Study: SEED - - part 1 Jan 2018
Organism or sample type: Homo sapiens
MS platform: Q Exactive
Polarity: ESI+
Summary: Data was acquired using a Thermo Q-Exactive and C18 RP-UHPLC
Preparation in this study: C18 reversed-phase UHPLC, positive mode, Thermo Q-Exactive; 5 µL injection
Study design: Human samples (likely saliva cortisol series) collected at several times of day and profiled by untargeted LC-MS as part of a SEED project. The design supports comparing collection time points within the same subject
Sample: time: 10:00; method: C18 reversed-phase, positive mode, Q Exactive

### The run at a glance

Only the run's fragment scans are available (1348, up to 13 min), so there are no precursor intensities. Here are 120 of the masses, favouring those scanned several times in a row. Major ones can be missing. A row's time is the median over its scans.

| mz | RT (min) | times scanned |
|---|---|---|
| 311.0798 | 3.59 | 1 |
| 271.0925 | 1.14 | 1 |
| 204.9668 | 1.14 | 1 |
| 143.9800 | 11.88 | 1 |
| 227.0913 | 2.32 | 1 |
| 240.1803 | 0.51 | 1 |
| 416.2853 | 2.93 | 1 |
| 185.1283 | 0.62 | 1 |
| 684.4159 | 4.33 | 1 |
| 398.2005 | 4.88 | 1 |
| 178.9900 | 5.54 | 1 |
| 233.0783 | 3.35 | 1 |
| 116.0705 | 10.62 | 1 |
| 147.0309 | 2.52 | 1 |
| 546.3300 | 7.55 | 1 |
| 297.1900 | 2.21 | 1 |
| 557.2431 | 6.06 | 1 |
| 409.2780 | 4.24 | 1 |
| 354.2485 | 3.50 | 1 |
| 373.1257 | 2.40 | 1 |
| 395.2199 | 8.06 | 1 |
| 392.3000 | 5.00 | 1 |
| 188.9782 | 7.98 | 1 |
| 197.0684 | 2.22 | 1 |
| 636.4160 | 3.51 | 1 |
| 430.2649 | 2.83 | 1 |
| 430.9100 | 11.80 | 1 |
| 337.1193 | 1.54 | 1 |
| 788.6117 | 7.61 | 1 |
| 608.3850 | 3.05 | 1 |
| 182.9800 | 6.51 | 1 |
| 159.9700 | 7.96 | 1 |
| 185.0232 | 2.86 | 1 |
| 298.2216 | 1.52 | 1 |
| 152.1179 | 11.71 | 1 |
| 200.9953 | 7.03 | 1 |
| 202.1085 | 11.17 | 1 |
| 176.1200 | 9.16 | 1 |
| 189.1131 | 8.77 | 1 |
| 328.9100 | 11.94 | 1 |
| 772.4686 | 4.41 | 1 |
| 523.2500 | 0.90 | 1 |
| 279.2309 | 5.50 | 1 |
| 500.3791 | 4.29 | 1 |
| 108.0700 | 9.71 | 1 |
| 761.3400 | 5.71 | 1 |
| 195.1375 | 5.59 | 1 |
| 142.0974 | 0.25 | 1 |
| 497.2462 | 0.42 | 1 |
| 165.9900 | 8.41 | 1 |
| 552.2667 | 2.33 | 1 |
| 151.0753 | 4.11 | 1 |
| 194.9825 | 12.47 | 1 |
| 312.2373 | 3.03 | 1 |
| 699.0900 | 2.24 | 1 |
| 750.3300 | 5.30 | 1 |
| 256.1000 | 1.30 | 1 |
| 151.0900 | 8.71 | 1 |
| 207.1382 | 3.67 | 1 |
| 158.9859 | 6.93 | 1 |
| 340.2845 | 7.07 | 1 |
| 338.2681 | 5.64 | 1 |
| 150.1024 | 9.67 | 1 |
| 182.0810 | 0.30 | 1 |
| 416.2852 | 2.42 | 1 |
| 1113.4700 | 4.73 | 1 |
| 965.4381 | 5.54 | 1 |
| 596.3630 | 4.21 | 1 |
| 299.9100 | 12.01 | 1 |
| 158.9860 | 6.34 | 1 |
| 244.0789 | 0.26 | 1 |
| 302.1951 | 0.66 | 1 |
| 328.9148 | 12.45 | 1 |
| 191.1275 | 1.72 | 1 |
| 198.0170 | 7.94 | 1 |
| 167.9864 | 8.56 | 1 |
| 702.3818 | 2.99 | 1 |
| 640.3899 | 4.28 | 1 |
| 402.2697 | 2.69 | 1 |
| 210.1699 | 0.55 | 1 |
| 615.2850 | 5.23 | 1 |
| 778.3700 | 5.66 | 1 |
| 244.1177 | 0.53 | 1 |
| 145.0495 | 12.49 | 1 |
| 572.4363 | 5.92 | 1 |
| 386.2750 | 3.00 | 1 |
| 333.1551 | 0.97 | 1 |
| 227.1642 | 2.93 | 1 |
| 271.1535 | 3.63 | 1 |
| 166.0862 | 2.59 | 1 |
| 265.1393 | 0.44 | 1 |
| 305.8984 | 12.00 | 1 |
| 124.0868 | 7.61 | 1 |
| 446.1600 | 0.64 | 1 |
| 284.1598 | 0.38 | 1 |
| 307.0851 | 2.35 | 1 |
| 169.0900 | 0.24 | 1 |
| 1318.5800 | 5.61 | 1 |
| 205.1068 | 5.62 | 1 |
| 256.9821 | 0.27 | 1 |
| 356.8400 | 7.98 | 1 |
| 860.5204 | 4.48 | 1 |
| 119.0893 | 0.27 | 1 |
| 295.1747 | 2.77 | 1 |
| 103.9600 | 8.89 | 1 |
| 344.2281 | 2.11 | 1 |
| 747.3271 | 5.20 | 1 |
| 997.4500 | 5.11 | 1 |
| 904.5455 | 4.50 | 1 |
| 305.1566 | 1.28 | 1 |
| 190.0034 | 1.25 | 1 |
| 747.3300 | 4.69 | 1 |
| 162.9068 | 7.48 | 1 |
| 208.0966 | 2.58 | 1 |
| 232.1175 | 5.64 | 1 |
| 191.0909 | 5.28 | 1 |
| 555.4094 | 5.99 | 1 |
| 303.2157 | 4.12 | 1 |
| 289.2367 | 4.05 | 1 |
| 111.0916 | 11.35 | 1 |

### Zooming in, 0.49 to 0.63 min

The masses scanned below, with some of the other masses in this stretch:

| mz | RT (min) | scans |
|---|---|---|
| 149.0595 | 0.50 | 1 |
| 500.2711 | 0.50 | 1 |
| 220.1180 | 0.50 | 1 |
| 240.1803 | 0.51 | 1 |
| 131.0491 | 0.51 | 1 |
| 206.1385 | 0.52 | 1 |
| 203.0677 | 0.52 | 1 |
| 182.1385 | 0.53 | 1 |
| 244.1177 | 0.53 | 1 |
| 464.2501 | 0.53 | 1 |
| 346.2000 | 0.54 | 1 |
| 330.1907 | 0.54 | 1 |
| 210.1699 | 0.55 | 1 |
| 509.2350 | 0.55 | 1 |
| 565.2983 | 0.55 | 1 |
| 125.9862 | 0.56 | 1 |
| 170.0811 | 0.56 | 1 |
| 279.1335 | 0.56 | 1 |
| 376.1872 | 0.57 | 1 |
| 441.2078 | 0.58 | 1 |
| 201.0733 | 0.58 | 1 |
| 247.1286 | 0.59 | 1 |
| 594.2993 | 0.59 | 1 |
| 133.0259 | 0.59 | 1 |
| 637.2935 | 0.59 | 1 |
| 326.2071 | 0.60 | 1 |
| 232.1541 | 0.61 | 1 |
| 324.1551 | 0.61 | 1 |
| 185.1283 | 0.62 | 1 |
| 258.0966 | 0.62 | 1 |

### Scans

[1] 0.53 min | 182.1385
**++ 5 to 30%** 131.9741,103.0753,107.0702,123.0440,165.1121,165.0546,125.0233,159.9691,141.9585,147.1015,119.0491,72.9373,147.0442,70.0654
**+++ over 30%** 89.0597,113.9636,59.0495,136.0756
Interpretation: Assigned ions: 103.0753 C5H11O2+, 89.0597 C4H9O2+, 59.0495 C3H7O+. Ion C7H20NO4+, likely [M+NH4]+ of C7H16O4; structure open. Class: Organooxygen compounds.
Candidates for C7H16O4 [M+NH4]+, with the chance of each: Triethylene glycol monomethyl ether, COCCOCCOCCO (28%) | 1-[2-(2-hydroxyethoxy)ethoxy]propan-2-ol, CC(O)COCCOCCO (13%) | 3-[2-(2-hydroxyethoxy)ethoxy]propan-1-ol, OCCCOCCOCCO (7%) | 2-[2-(2-hydroxyethoxy)ethoxy]propan-1-ol, CC(CO)OCCOCCO (in silico) (3%) | not listed (49%)

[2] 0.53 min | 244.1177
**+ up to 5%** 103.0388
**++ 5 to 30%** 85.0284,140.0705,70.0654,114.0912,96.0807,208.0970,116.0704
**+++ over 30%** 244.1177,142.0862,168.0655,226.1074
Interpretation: Assigned product ions: 226.1074 C11H16NO4+, 168.0655 C8H10NO3+, 142.0862 C7H12NO2+. Ion formula C11H18NO5+; adduct and structure open.

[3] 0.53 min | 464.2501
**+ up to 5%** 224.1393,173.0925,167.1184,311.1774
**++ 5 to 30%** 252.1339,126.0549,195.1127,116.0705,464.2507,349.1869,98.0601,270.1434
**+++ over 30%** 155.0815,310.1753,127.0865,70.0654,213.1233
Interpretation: Fragments: 310.1753 C15H24N3O4+, 252.1339 C12H18N3O3+, 213.1233 C10H17N2O3+, 155.0815 C7H11N2O2+, 127.0865 C6H11N2O+, 70.0654 C4H8N+. [M+H]+ of C22H33N5O6; probably NCC(=O)N1CCCC1C(=O)N1CCCC1C(=O)N1CCCC1C(=O)N1CCCC1C(=O)O or a near isomer.

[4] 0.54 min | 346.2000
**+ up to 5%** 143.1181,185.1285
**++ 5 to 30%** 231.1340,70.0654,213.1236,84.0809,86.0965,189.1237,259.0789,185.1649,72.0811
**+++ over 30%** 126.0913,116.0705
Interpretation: Fragments: 126.0913 C7H12NO+, 116.0705 C5H10NO2+. Tentative composition C20H28NO4+. Class: Carboxylic acids and derivatives.

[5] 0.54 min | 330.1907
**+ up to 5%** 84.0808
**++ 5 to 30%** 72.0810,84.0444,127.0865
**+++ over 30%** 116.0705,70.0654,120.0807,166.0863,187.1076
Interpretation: Fragments with one fitting formula: 120.0807 C8H10N+, 116.0705 C5H10NO2+, 84.0444 C4H6NO+, 72.0810 C4H10N+, 70.0654 C4H8N+. Ranked ion formulas (unconfirmed): C16H28NO6+, score 0.57.

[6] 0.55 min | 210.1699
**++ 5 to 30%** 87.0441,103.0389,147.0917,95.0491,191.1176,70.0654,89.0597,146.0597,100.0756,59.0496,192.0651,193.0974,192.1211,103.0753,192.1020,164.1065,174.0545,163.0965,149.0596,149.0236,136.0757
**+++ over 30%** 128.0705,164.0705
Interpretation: Tentative composition C9H24NO4+. The call may need more than this one scan.

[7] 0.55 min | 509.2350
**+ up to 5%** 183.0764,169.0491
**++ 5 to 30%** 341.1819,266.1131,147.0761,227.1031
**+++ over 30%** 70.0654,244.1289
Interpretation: Tentative composition C22H33N6O8+. Another ion of the same compound would help confirm this.

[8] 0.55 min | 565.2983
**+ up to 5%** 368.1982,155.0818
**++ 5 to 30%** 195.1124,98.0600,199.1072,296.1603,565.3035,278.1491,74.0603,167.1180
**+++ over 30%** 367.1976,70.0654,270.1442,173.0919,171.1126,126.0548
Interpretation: Fragments with one fitting formula: 173.0919 C7H13N2O3+, 167.1180 C9H15N2O+, 98.0600 C5H8NO+, 74.0603 C3H8NO+, 70.0654 C4H8N+.

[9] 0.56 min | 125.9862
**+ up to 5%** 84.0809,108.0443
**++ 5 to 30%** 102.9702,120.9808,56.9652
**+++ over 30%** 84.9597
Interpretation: Probably not a sample metabolite as such: calcium adduct ion, CaC3H4NO2+.

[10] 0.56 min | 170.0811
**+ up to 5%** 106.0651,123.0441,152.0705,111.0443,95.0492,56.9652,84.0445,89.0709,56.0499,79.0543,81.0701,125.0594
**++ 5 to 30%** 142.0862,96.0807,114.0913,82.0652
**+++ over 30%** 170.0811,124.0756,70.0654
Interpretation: Fragments: 124.0756 C7H10NO+, 70.0654 C4H8N+. Ion formula C8H12NO3+; adduct and structure open.
Candidates for C8H11NO3 [M+H]+, with the chance of each: CC1OC(=O)C2CCCN2C1=O (13%) | not listed (87%)

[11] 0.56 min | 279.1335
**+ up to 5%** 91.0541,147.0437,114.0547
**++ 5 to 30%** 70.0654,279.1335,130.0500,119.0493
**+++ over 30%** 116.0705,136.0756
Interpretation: Characteristic ions: 136.0756 tyrosine immonium, 70.0654 pyrrolinium (proline/pyrrolidine immonium). [M+H]+, C14H18N2O4, NC(Cc1ccc(O)cc1)C(=O)N1CCCC1C(=O)O, tyrosyl-proline [level 2]. Compound class: Organic acids and derivatives / Carboxylic acids and derivatives.

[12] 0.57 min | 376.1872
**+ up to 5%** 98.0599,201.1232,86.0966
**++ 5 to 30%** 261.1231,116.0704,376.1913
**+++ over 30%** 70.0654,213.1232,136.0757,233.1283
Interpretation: Fragments: 213.1232 C10H17N2O3+, 70.0654 C4H8N+. [M+H]+ of C19H25N3O5; probably Tyr-Pro-Pro, NC(Cc1ccc(O)cc1)C(=O)N1CCCC1C(=O)N1CCCC1C(=O)O or a near isomer. Class: Polypeptides.

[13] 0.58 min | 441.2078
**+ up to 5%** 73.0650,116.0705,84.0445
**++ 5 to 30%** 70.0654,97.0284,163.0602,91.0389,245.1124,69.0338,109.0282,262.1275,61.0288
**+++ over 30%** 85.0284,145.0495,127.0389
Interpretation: Assigned product ions: 145.0495 C6H9O4+, 127.0389 C6H7O3+, 85.0284 C4H5O2+, 70.0654 C4H8N+. Ion C17H33N2O11+, likely [M+NH4]+ of C17H29NO11; structure open. Class: Organooxygen compounds.
Candidates for C17H29NO11 [M+NH4]+, with the chance of each: Neolinustatin, CCC(C)(C#N)OC1OC(COC2OC(CO)C(O)C(O)C2O)C(O)C(O)C1O (15%) | not listed (85%)

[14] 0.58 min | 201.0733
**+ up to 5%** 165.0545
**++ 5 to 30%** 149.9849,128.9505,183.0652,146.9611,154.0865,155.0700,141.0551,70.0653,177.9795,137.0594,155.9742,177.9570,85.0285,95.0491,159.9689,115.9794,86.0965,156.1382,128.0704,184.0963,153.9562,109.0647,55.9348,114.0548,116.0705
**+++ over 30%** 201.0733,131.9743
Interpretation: Likely inorganic or metal-containing ion. A better scan would help confirm this.

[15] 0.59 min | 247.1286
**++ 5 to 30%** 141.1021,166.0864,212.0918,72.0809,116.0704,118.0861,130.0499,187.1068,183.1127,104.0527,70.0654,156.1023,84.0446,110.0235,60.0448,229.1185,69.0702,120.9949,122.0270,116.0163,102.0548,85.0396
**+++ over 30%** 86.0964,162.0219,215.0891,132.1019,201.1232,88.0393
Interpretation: Neutral losses: H2O + NH3 to 212.0918, CH2O2 to 201.1232, C2H4O2 to 187.1068, C5H7NO3 to 118.0861. Peaks explained: 201.1232 C9H17N2O3+, 166.0864 C9H12NO2+, 141.1021 C7H13N2O+, 132.1019 C6H14NO2+, 88.0393 C3H6NO2+, 86.0964 C5H12N+. Ion C10H19N2O5+, likely [M+H]+ of C10H18N2O5; structure open. Class: Carboxylic acids and derivatives.

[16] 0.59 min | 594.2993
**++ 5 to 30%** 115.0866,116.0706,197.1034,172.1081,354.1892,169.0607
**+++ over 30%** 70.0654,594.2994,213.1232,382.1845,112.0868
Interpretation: Fragments with one fitting formula: 169.0607 C7H9N2O3+, 116.0706 C5H10NO2+, 115.0866 C5H11N2O+, 112.0868 C5H10N3+, 70.0654 C4H8N+.

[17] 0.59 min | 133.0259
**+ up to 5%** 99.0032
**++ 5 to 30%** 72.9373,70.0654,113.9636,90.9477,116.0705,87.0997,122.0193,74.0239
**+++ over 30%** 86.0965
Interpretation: Fragments with one fitting formula: 74.0239 C2H4NO2+.

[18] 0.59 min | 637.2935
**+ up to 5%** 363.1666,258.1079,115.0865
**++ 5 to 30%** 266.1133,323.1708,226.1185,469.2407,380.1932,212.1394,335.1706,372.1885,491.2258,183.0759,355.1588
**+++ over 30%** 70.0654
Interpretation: Fragments: 266.1133 C12H16N3O4+, 226.1185 C10H16N3O3+, 212.1394 C10H18N3O2+, 70.0654 C4H8N+. Ion C27H41N8O10+, likely [M+H]+ of C27H40N8O10; structure open. Class: Polypeptides.
Candidates for C27H40N8O10 [M+H]+, with the chance of each: NC(=O)CCC(NC(=O)C(CCC(N)=O)NC(=O)C1CCCN1C(=O)C1CCCN1C(=O)CNC(=O)C1CCC(=O)N1)C(=O)O (in silico) (16%) | not listed (84%)

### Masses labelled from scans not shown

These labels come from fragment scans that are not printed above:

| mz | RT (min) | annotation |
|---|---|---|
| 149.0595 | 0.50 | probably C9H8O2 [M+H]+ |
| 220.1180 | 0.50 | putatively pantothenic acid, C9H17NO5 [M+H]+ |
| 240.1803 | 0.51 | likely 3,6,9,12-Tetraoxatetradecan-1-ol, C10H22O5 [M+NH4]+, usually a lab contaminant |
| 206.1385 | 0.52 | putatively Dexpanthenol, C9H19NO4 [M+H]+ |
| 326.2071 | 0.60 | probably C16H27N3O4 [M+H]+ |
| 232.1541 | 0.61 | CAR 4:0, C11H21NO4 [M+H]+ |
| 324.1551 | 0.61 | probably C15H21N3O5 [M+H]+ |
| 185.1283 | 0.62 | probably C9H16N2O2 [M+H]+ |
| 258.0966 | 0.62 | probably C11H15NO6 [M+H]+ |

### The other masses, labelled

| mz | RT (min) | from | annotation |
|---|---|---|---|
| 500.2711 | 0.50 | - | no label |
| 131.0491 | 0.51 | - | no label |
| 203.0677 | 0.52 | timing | probably [M+K]+ of the molecule that gives 182.1385 (C7H16O4) |
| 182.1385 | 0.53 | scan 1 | probably C7H16O4 [M+NH4]+ |
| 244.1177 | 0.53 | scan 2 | C11H18NO5+ |
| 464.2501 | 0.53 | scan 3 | likely NCC(=O)N1CCCC1C(=O)N1CCCC1C(=O)N1CCCC1C(=O)N1CCCC1C(=O)O or an isomer, C22H33N5O6 [M+H]+ |
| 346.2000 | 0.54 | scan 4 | tentatively C20H28NO4+ |
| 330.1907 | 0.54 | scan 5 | no label |
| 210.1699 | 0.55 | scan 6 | tentatively C9H24NO4+ |
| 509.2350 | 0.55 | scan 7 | tentatively C22H33N6O8+ |
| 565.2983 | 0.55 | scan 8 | no label |
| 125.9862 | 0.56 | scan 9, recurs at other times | probably a calcium adduct ion (perhaps background, or a peak's tail) |
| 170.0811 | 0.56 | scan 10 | C8H12NO3+ |
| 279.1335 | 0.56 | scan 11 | putatively tyrosyl-proline, C14H18N2O4 [M+H]+ |
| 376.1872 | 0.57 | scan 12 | likely Tyr-Pro-Pro or an isomer, C19H25N3O5 [M+H]+ |
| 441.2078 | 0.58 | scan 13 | probably C17H29NO11 [M+NH4]+ |
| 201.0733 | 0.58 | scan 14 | probably an inorganic or metal-containing ion |
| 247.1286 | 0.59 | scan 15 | probably C10H18N2O5 [M+H]+ |
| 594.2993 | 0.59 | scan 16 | no label |
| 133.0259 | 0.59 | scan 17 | no label |
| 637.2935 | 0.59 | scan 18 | probably C27H40N8O10 [M+H]+ |

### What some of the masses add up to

- At 0.53 min, 2 masses probably come from one molecule, C7H16O4: 182.1385 [M+NH4]+ and 203.0677 [M+K]+.